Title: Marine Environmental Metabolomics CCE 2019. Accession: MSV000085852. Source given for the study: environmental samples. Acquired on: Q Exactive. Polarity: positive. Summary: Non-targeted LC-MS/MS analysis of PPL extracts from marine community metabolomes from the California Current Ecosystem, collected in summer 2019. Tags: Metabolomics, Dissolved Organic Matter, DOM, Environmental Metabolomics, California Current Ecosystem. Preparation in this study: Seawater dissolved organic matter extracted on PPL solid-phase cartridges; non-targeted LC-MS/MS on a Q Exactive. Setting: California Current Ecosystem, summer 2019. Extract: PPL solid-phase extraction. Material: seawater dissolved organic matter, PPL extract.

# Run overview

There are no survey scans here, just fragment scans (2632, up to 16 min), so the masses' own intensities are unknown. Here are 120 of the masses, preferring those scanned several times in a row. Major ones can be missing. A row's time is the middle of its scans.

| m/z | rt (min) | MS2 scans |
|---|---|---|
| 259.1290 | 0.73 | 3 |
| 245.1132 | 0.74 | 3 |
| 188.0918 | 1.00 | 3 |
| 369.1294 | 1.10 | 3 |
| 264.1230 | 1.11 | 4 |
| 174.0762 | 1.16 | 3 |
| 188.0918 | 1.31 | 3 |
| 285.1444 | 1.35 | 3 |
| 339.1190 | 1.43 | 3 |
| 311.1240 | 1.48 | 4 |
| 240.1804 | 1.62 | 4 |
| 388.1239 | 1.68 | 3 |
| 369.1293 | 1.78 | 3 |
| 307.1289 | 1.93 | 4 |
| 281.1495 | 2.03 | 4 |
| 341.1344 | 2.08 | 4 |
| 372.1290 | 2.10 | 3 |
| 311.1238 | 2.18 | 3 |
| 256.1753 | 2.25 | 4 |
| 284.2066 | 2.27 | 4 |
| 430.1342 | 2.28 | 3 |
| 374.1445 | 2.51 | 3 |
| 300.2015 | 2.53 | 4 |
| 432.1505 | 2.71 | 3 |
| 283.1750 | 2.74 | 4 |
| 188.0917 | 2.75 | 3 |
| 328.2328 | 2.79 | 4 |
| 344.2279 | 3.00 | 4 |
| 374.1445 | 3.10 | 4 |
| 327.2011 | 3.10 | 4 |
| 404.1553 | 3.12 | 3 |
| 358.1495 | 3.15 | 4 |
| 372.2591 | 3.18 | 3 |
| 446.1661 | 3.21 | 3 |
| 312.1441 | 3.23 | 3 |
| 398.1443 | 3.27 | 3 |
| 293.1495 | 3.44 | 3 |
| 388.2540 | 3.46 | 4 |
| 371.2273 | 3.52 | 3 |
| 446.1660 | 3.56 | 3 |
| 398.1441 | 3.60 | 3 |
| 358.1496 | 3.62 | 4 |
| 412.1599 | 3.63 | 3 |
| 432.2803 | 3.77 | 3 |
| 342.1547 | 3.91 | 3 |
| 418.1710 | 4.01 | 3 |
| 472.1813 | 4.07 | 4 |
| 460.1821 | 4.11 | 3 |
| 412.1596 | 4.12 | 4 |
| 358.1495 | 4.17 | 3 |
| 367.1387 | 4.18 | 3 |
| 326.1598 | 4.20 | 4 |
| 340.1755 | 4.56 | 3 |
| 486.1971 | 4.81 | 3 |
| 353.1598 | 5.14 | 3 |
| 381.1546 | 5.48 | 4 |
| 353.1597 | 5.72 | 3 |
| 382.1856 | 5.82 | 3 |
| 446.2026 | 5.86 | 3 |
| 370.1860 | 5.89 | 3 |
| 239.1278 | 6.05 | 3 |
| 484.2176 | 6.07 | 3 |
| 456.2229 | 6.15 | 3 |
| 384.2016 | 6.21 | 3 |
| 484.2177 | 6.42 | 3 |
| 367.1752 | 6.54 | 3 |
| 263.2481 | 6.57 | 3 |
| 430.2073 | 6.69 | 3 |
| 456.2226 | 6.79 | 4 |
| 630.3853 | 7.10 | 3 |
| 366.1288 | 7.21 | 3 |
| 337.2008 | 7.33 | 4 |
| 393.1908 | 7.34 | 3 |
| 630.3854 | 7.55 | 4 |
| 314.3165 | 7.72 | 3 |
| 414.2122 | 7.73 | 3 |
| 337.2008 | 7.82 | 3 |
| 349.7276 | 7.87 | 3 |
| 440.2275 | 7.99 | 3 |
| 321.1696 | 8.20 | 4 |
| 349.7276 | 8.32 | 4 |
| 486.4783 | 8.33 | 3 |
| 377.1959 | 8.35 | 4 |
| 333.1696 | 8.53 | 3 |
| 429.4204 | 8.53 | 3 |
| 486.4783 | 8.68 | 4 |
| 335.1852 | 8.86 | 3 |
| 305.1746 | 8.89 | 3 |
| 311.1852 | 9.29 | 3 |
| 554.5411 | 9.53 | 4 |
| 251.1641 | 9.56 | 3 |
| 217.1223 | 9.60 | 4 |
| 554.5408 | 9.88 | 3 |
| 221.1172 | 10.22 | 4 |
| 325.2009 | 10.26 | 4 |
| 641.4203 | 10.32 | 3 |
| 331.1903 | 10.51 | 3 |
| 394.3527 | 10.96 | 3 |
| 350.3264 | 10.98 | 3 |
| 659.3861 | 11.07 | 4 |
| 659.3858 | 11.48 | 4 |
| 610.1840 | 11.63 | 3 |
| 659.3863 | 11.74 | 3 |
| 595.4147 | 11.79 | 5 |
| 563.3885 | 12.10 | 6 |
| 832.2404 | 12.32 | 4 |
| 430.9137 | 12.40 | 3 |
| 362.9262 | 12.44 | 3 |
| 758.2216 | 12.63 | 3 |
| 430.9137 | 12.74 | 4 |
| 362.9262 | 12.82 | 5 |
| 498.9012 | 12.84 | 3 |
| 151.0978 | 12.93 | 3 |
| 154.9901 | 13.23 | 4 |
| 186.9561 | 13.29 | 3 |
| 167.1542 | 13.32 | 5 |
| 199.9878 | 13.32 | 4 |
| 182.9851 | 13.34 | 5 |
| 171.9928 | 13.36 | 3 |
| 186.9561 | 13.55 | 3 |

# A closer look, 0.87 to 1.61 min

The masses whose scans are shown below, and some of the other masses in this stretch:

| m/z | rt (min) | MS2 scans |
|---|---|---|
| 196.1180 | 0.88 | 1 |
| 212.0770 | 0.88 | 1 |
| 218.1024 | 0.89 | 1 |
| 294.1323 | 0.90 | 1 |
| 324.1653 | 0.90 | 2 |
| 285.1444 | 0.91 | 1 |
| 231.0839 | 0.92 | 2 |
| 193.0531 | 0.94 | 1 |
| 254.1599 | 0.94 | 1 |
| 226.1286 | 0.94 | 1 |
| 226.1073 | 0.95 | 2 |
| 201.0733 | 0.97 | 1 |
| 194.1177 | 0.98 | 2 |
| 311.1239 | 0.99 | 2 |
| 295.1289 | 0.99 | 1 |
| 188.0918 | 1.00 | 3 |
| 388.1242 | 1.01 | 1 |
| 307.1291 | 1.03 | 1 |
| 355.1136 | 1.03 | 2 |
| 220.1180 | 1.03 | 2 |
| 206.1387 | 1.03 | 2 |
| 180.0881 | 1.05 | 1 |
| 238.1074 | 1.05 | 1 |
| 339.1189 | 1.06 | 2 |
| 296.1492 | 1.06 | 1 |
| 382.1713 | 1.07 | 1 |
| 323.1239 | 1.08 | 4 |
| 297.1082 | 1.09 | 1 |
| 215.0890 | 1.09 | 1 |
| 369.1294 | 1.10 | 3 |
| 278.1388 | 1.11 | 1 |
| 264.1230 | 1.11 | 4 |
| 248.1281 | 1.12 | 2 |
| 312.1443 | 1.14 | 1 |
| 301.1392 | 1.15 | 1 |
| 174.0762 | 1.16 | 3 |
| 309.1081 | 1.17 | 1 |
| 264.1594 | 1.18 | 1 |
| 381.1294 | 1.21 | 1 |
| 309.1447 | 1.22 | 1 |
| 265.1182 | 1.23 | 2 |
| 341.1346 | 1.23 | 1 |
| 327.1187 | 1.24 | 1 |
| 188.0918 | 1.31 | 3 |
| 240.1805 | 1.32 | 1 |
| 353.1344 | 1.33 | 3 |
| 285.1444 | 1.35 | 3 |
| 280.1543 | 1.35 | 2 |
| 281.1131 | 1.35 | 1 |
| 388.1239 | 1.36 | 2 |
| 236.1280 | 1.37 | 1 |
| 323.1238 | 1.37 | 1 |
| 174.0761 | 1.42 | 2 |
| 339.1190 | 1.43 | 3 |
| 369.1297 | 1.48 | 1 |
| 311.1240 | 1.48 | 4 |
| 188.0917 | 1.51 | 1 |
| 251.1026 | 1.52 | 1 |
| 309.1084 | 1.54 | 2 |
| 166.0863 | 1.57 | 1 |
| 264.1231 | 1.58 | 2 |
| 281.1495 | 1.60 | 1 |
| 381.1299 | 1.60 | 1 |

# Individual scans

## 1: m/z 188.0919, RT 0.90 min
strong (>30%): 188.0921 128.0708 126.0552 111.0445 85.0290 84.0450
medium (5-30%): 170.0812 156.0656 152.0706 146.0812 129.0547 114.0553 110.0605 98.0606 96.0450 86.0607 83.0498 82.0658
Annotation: Composition C8H14NO4+; not identified further. Likely class: Organooxygen compounds.
Peaks: 188.0921 precursor; 170.0812 C8H12NO3+; 156.0656 C7H10NO3+; 152.0706 C8H10NO2+; 146.0812 C6H12NO3+; 129.0547 C6H9O3+; 128.0708 C6H10NO2+; 126.0552 C6H8NO2+; 114.0553 C5H8NO2+; 111.0445 C6H7O2+; 110.0605 C6H8NO+; 98.0606 C5H8NO+; 96.0450 C5H6NO+; 86.0607 C4H8NO+; 85.0290 C4H5O2+; 84.0450 C4H6NO+; 83.0498 C5H7O+; 82.0658 C5H8N+

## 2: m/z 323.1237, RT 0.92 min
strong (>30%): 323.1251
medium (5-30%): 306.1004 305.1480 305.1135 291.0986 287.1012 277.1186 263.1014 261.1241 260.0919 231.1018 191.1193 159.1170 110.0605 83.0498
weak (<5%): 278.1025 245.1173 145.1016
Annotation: Tentative composition C15H19N2O6+.
Peaks: 323.1251 precursor; 305.1135 C15H17N2O5+; 291.0986 C14H15N2O5+; 278.1025 C14H16NO5+; 277.1186 C14H17N2O4+; 261.1241 C14H17N2O3+; 260.0919 C14H14NO4+; 231.1018 C14H15O3+; 191.1193 C11H15N2O+; 159.1170 C12H15+; 145.1016 C11H13+; 110.0605 C6H8NO+; 83.0498 C5H7O+

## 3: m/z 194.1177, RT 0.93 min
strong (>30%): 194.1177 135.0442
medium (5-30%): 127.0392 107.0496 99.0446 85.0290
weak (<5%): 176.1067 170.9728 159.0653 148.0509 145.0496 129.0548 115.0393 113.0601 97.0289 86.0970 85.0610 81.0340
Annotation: Composition C11H16NO2+; not identified further.
Peaks: 194.1177 precursor; 135.0442 C8H7O2+; 107.0496 C7H7O+; 99.0446 C5H7O2+; 97.0289 C5H5O2+; 85.0290 C4H5O2+

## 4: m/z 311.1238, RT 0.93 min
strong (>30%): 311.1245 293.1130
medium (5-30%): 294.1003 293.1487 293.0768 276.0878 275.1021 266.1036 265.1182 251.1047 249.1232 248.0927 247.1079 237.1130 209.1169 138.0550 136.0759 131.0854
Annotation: C14H19N2O6+; most likely C14H18N2O6 as [M+H]+. No structure assigned.
Peaks: 311.1245 precursor; 276.0878 C14H14NO5+; 266.1036 C13H16NO5+; 265.1182 C13H17N2O4+; 249.1232 C13H17N2O3+; 248.0927 C13H14NO4+; 247.1079 C13H15N2O3+; 237.1130 C13H17O4+; 209.1169 C12H17O3+; 138.0550 C7H8NO2+; 136.0759 C8H10NO+; 131.0854 C10H11+

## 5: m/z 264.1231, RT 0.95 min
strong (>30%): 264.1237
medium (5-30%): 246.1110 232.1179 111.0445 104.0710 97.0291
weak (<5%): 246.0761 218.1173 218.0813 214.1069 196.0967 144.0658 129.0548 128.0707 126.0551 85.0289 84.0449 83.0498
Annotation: C14H18NO4+; most likely C14H17NO4 as [M+H]+. No structure assigned. This scan alone may not settle the call.
Peaks: 264.1237 precursor; 218.1173 C13H16NO2+; 218.0813 C12H12NO3+; 196.0967 C10H14NO3+; 144.0658 C6H10NO3+; 129.0548 C6H9O3+; 128.0707 C6H10NO2+; 126.0551 C6H8NO2+; 111.0445 C6H7O2+; 104.0710 C4H10NO2+; 97.0291 C5H5O2+; 85.0289 C4H5O2+; 84.0449 C4H6NO+; 83.0498 C5H7O+

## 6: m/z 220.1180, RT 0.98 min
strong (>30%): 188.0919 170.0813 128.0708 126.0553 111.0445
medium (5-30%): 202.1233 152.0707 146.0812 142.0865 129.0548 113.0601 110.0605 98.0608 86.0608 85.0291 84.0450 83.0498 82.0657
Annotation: C9H18NO5+; most likely C9H17NO5 as [M+H]+. No structure assigned. Likely class: Organooxygen compounds.
Peaks: 188.0919 C8H14NO4+; 170.0813 C8H12NO3+; 152.0707 C8H10NO2+; 146.0812 C6H12NO3+; 142.0865 C7H12NO2+; 129.0548 C6H9O3+; 128.0708 C6H10NO2+; 126.0553 C6H8NO2+; 113.0601 C6H9O2+; 111.0445 C6H7O2+; 110.0605 C6H8NO+; 98.0608 C5H8NO+; 86.0608 C4H8NO+; 85.0291 C4H5O2+; 84.0450 C4H6NO+; 83.0498 C5H7O+; 82.0657 C5H8N+

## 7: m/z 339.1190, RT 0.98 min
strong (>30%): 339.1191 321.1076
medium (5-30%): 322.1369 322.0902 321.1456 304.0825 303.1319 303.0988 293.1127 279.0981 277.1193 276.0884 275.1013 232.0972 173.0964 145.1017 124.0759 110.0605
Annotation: Composition C15H19N2O7+; not identified further.
Peaks: 339.1191 precursor; 304.0825 C15H14NO6+; 303.0988 C15H15N2O5+; 279.0981 C13H15N2O5+; 277.1193 C14H17N2O4+; 276.0884 C14H14NO5+; 275.1013 C11H17NO7+•; 232.0972 C13H14NO3+; 173.0964 C12H13O+; 145.1017 C11H13+; 124.0759 C7H10NO+; 110.0605 C6H8NO+

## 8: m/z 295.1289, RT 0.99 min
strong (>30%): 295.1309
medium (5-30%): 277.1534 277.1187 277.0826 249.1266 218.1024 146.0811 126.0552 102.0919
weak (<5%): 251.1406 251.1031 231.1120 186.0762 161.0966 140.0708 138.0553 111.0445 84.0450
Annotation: Composition C14H19N2O5+; not identified further.
Peaks: 295.1309 precursor; 277.1187 C14H17N2O4+; 251.1406 C13H19N2O3+; 251.1031 C12H15N2O4+; 218.1024 C9H16NO5+; 186.0762 C8H12NO4+; 161.0966 C11H13O+; 146.0811 C6H12NO3+; 140.0708 C7H10NO2+; 138.0553 C7H8NO2+; 126.0552 C6H8NO2+; 111.0445 C6H7O2+; 102.0919 C5H12NO+; 84.0450 C4H6NO+

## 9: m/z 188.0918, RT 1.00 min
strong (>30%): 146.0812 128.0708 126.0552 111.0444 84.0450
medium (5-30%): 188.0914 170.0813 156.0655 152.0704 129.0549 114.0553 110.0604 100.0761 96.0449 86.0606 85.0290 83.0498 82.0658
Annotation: Composition C8H14NO4+; not identified further. Possibly formed in the source.
Peaks: 188.0914 precursor; 170.0813 C8H12NO3+; 156.0655 C7H10NO3+; 152.0704 C8H10NO2+; 146.0812 C6H12NO3+; 129.0549 C6H9O3+; 128.0708 C6H10NO2+; 126.0552 C6H8NO2+; 114.0553 C5H8NO2+; 111.0444 C6H7O2+; 110.0604 C6H8NO+; 100.0761 C5H10NO+; 96.0449 C5H6NO+; 86.0606 C4H8NO+; 85.0290 C4H5O2+; 84.0450 C4H6NO+; 83.0498 C5H7O+; 82.0658 C5H8N+

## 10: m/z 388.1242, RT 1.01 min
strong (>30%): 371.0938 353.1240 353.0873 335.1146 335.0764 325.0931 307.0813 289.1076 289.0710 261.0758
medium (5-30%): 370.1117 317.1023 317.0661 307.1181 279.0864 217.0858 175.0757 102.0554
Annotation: C16H22NO10+; most likely C16H18O10 as [M+NH4]+. No structure assigned.
Peaks: 353.0873 C16H17O9+; 335.0764 C16H15O8+; 325.0931 C15H17O8+; 317.0661 C16H13O7+; 307.0813 C15H15O7+; 289.0710 C15H13O6+; 279.0864 C14H15O6+; 261.0758 C14H13O5+; 217.0858 C13H13O3+; 175.0757 C11H11O2+

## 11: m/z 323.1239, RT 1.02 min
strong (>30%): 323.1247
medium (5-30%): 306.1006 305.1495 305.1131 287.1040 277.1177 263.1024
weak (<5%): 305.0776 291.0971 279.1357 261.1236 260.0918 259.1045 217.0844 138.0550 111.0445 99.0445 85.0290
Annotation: Composition C15H19N2O6+; not identified further.

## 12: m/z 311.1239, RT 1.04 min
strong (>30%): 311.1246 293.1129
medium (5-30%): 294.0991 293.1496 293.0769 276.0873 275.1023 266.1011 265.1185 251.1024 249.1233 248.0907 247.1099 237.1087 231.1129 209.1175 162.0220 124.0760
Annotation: C14H19N2O6+; most likely C14H18N2O6 as [M+H]+. No structure assigned.

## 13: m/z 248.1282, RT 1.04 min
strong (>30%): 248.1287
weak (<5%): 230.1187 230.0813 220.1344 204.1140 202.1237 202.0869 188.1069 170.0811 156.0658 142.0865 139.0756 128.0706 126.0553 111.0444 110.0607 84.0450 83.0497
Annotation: Composition C14H18NO3+; not identified further.
Peaks: 248.1287 precursor; 230.1187 C14H16NO2+; 220.1344 C13H18NO2+; 202.1237 C13H16NO+; 202.0869 C12H12NO2+; 188.1069 C12H14NO+; 170.0811 C8H12NO3+; 156.0658 C7H10NO3+; 142.0865 C7H12NO2+; 139.0756 C8H11O2+; 128.0706 C6H10NO2+; 126.0553 C6H8NO2+; 111.0444 C6H7O2+; 110.0607 C6H8NO+; 84.0450 C4H6NO+; 83.0497 C5H7O+
Ranked candidates for C14H17NO3 [M+H]+: O=C1C=C2C(CCN3C(=O)CC4CCCCC243)O1 (0.07); 4-(4-butylanilino)-4-oxobut-2-enoic acid, CCCCc1ccc(NC(=O)C=CC(=O)O)cc1 (0.03); none of these (0.90)

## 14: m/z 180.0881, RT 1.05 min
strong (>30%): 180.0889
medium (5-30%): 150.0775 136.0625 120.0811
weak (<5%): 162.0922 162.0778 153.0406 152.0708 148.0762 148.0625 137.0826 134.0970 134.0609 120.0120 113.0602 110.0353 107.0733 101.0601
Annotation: Composition C7H10N5O+; not identified further. Likely class: Imidazopyrimidines.
Peaks: 180.0889 precursor; 162.0778 C7H8N5+; 150.0775 C6H8N5+; 148.0625 C6H6N5+; 137.0826 C6H9N4+; 136.0625 C5H6N5+; 110.0353 C4H4N3O+
Ranked candidates for C7H9N5O [M+H]+: 9-(methoxymethyl)purin-6-amine, COCn1cnc2c(N)ncnc21 (0.27); none of these (0.73)

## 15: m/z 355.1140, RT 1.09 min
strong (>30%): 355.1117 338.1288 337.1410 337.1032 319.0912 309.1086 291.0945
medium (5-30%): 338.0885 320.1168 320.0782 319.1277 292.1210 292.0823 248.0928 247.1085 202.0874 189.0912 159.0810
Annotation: C15H19N2O8+; most likely C15H18N2O8 as [M+H]+. No structure assigned. This scan alone may not settle the call.
Peaks: 355.1117 precursor; 338.0885 C15H16NO8+; 337.1032 C15H17N2O7+; 320.0782 C15H14NO7+; 309.1086 C14H17N2O6+; 292.0823 C14H14NO6+; 248.0928 C13H14NO4+; 247.1085 C13H15N2O3+; 202.0874 C12H12NO2+; 189.0912 C12H13O2+; 159.0810 C11H11O+

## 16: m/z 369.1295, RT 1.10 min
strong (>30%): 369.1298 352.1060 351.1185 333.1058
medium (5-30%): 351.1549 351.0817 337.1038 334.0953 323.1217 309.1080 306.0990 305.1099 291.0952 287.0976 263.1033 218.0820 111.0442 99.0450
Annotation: Composition C16H21N2O8+; not identified further.

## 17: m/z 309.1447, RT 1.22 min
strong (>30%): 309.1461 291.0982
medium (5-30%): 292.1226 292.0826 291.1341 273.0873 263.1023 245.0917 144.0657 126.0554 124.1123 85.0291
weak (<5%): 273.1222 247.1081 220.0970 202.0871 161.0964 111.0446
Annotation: C15H21N2O5+; most likely C15H20N2O5 as [M+H]+. No structure assigned. This scan alone may not settle the call.
Peaks: 309.1461 precursor; 291.1341 C15H19N2O4+; 247.1081 C13H15N2O3+; 220.0970 C12H14NO3+; 202.0871 C12H12NO2+; 161.0964 C11H13O+; 144.0657 C6H10NO3+; 126.0554 C6H8NO2+; 124.1123 C8H14N+; 111.0446 C6H7O2+; 85.0291 C4H5O2+

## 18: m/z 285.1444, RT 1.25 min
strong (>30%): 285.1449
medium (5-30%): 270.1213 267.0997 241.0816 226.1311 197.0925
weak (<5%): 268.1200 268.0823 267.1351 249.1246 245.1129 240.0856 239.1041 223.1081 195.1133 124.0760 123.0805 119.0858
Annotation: C13H21N2O5+; most likely C13H20N2O5 as [M+H]+. No structure assigned. Likely class: Carboxylic acids and derivatives.
Peaks: 285.1449 precursor; 270.1213 C12H18N2O5+•; 267.1351 C13H19N2O4+; 249.1246 C13H17N2O3+; 239.1041 C11H15N2O4+; 226.1311 C11H18N2O3+•; 223.1081 C11H15N2O3+; 197.0925 C9H13N2O3+; 195.1133 C10H15N2O2+; 124.0760 C7H10NO+; 123.0805 C8H11O+; 119.0858 C9H11+
Ranked candidates for C13H20N2O5 [M+H]+: Palythene, CC=CNC1=C(OC)C(=NCC(=O)O)CC(O)(CO)C1 (0.47); none of these (0.53)

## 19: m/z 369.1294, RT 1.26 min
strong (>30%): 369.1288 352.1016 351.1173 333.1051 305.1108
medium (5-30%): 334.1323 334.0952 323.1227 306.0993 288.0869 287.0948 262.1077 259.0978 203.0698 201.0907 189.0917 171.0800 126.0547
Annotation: Composition C16H21N2O8+; not identified further. This scan alone may not settle the call.

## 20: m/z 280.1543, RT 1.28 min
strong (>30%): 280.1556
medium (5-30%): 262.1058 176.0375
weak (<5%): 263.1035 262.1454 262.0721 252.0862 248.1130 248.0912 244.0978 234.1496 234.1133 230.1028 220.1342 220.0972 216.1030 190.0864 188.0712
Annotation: Tentative composition C15H22NO4+.

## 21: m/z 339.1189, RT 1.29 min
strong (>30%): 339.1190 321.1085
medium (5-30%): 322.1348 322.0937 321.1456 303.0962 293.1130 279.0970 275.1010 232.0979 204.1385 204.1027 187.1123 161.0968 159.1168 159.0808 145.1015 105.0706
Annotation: Tentative composition C15H19N2O7+.
Peaks: 339.1190 precursor; 322.0937 C15H16NO7+; 321.1085 C15H17N2O6+; 275.1010 C11H17NO7+•; 232.0979 C13H14NO3+; 204.1385 C13H18NO+; 204.1027 C12H14NO2+; 187.1123 C13H15O+; 161.0968 C11H13O+; 159.1168 C12H15+; 159.0808 C11H11O+; 145.1015 C11H13+; 105.0706 C8H9+

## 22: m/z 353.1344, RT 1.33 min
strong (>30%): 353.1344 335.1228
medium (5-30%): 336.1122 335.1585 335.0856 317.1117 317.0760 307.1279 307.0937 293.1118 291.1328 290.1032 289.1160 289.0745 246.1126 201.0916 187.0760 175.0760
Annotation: Tentative composition C16H21N2O7+.

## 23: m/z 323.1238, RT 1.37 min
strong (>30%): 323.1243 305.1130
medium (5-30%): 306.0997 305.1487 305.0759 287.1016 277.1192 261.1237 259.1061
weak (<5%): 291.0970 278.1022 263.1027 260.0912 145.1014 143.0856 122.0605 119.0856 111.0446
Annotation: Composition C15H19N2O6+; not identified further.

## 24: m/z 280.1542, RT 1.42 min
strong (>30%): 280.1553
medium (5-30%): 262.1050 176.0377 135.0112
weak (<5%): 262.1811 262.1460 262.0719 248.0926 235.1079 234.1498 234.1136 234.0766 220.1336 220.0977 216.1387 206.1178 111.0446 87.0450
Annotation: Tentative composition C15H22NO4+.

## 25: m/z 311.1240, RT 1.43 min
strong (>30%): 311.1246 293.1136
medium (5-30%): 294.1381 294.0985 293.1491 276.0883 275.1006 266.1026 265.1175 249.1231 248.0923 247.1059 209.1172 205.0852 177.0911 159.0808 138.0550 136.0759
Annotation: C14H19N2O6+; most likely C14H18N2O6 as [M+H]+. No structure assigned.
Peaks: 311.1246 precursor; 294.0985 C14H16NO6+; 293.1136 C14H17N2O5+; 276.0883 C14H14NO5+; 266.1026 C13H16NO5+; 248.0923 C13H14NO4+; 209.1172 C12H17O3+; 177.0911 C11H13O2+; 159.0808 C11H11O+; 138.0550 C7H8NO2+; 136.0759 C8H10NO+

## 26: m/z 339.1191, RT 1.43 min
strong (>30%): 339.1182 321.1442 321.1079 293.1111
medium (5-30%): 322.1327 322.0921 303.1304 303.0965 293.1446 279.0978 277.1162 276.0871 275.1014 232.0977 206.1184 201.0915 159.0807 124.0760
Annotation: Tentative composition C15H19N2O7+.

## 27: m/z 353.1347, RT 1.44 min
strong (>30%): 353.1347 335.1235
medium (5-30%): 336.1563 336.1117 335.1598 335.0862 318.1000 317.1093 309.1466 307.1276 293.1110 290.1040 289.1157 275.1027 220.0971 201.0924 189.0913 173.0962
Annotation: Composition C16H21N2O7+; not identified further. This scan alone may not settle the call.

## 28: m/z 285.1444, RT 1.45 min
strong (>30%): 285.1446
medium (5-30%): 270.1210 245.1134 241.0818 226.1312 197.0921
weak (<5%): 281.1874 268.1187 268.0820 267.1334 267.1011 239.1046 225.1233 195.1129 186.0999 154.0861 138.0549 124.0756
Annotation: C13H21N2O5+; most likely C13H20N2O5 as [M+H]+. No structure assigned. Likely class: Carboxylic acids and derivatives.
Peaks: 285.1446 precursor; 270.1210 C12H18N2O5+•; 268.1187 C13H18NO5+; 245.1134 C10H17N2O5+; 241.0818 C10H13N2O5+; 226.1312 C11H18N2O3+•; 225.1233 C11H17N2O3+; 197.0921 C9H13N2O3+; 195.1129 C10H15N2O2+; 154.0861 C8H12NO2+; 138.0549 C7H8NO2+; 124.0756 C7H10NO+
Ranked candidates for C13H20N2O5 [M+H]+: Palythene, CC=CNC1=C(OC)C(=NCC(=O)O)CC(O)(CO)C1 (0.49); none of these (0.51)

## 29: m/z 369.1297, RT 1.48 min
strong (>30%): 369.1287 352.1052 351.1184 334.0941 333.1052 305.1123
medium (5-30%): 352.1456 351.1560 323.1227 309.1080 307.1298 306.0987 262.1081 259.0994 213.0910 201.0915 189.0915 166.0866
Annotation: Composition C16H21N2O8+; not identified further. This scan alone may not settle the call.

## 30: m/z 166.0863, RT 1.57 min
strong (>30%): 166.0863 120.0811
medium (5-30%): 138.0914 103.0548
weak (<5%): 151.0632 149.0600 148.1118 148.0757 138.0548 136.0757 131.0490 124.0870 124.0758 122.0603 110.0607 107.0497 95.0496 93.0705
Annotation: Composition C9H12NO2+; not identified further. Likely class: Carboxylic acids and derivatives.
Peaks: 166.0863 precursor; 138.0914 C8H12NO+; 120.0811 C8H10N+; 103.0548 C8H7+

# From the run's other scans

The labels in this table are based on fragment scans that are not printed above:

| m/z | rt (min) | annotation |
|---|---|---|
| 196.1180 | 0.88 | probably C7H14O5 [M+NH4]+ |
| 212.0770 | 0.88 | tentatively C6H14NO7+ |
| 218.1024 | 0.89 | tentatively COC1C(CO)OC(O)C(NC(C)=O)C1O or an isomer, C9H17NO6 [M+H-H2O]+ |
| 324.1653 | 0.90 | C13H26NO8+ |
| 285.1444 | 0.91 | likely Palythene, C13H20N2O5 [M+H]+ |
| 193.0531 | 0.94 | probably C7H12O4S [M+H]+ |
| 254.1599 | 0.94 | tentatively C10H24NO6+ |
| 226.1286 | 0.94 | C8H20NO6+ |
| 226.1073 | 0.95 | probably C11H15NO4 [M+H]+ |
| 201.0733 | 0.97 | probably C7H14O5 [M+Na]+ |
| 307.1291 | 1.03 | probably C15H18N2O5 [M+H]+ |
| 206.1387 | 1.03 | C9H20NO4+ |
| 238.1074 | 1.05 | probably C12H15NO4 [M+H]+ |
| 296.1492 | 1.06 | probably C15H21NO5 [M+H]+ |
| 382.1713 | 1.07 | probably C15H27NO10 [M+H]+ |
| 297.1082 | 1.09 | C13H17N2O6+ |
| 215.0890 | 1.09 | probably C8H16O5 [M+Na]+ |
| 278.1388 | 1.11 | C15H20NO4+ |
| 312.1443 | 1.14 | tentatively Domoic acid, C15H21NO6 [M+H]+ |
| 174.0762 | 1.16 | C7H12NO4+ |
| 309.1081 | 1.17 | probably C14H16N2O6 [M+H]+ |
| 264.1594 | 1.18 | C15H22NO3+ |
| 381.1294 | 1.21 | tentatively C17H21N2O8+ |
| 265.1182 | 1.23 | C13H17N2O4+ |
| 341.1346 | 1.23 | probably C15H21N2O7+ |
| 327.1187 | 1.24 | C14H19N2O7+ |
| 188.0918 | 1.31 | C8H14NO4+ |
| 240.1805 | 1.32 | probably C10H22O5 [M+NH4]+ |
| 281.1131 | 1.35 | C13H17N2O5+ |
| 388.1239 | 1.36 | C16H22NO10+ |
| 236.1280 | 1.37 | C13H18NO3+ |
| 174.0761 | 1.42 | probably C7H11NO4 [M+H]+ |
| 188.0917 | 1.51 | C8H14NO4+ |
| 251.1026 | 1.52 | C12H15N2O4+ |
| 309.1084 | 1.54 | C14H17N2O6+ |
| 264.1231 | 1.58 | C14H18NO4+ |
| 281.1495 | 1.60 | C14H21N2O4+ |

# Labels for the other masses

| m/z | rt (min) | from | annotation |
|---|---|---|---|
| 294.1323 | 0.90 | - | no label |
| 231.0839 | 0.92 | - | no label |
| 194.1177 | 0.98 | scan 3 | C11H16NO2+ |
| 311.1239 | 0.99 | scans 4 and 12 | probably C14H18N2O6 [M+H]+ |
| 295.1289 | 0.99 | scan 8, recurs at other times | C14H19N2O5+ (perhaps background, or a peak's tail) |
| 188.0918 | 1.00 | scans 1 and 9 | C8H14NO4+ |
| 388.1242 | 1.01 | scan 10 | probably C16H18O10 [M+NH4]+ |
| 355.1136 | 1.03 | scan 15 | probably C15H18N2O8 [M+H]+ |
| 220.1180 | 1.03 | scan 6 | probably C9H17NO5 [M+H]+ |
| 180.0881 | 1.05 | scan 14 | C7H10N5O+ |
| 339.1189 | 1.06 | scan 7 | C15H19N2O7+ |
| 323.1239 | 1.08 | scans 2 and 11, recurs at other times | tentatively C15H19N2O6+ (perhaps background, or a peak's tail) |
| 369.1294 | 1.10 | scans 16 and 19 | probably C16H21N2O8+ |
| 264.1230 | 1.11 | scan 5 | probably C14H17NO4 [M+H]+ |
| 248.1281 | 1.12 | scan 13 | C14H18NO3+ |
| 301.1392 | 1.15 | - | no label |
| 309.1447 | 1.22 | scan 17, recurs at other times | probably C15H20N2O5 [M+H]+ (perhaps background, or a peak's tail) |
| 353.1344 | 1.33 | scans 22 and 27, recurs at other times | tentatively C16H21N2O7+ (perhaps background, or a peak's tail) |
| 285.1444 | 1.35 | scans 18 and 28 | probably C13H20N2O5 [M+H]+ |
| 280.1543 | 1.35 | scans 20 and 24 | tentatively C15H22NO4+ |
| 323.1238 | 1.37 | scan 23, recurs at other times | probably C15H19N2O6+ (perhaps background, or a peak's tail) |
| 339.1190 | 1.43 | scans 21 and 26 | tentatively C15H19N2O7+ |
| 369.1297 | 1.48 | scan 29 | probably C16H21N2O8+ |
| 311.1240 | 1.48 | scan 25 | probably C14H18N2O6 [M+H]+ |
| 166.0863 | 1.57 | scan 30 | C9H12NO2+ |
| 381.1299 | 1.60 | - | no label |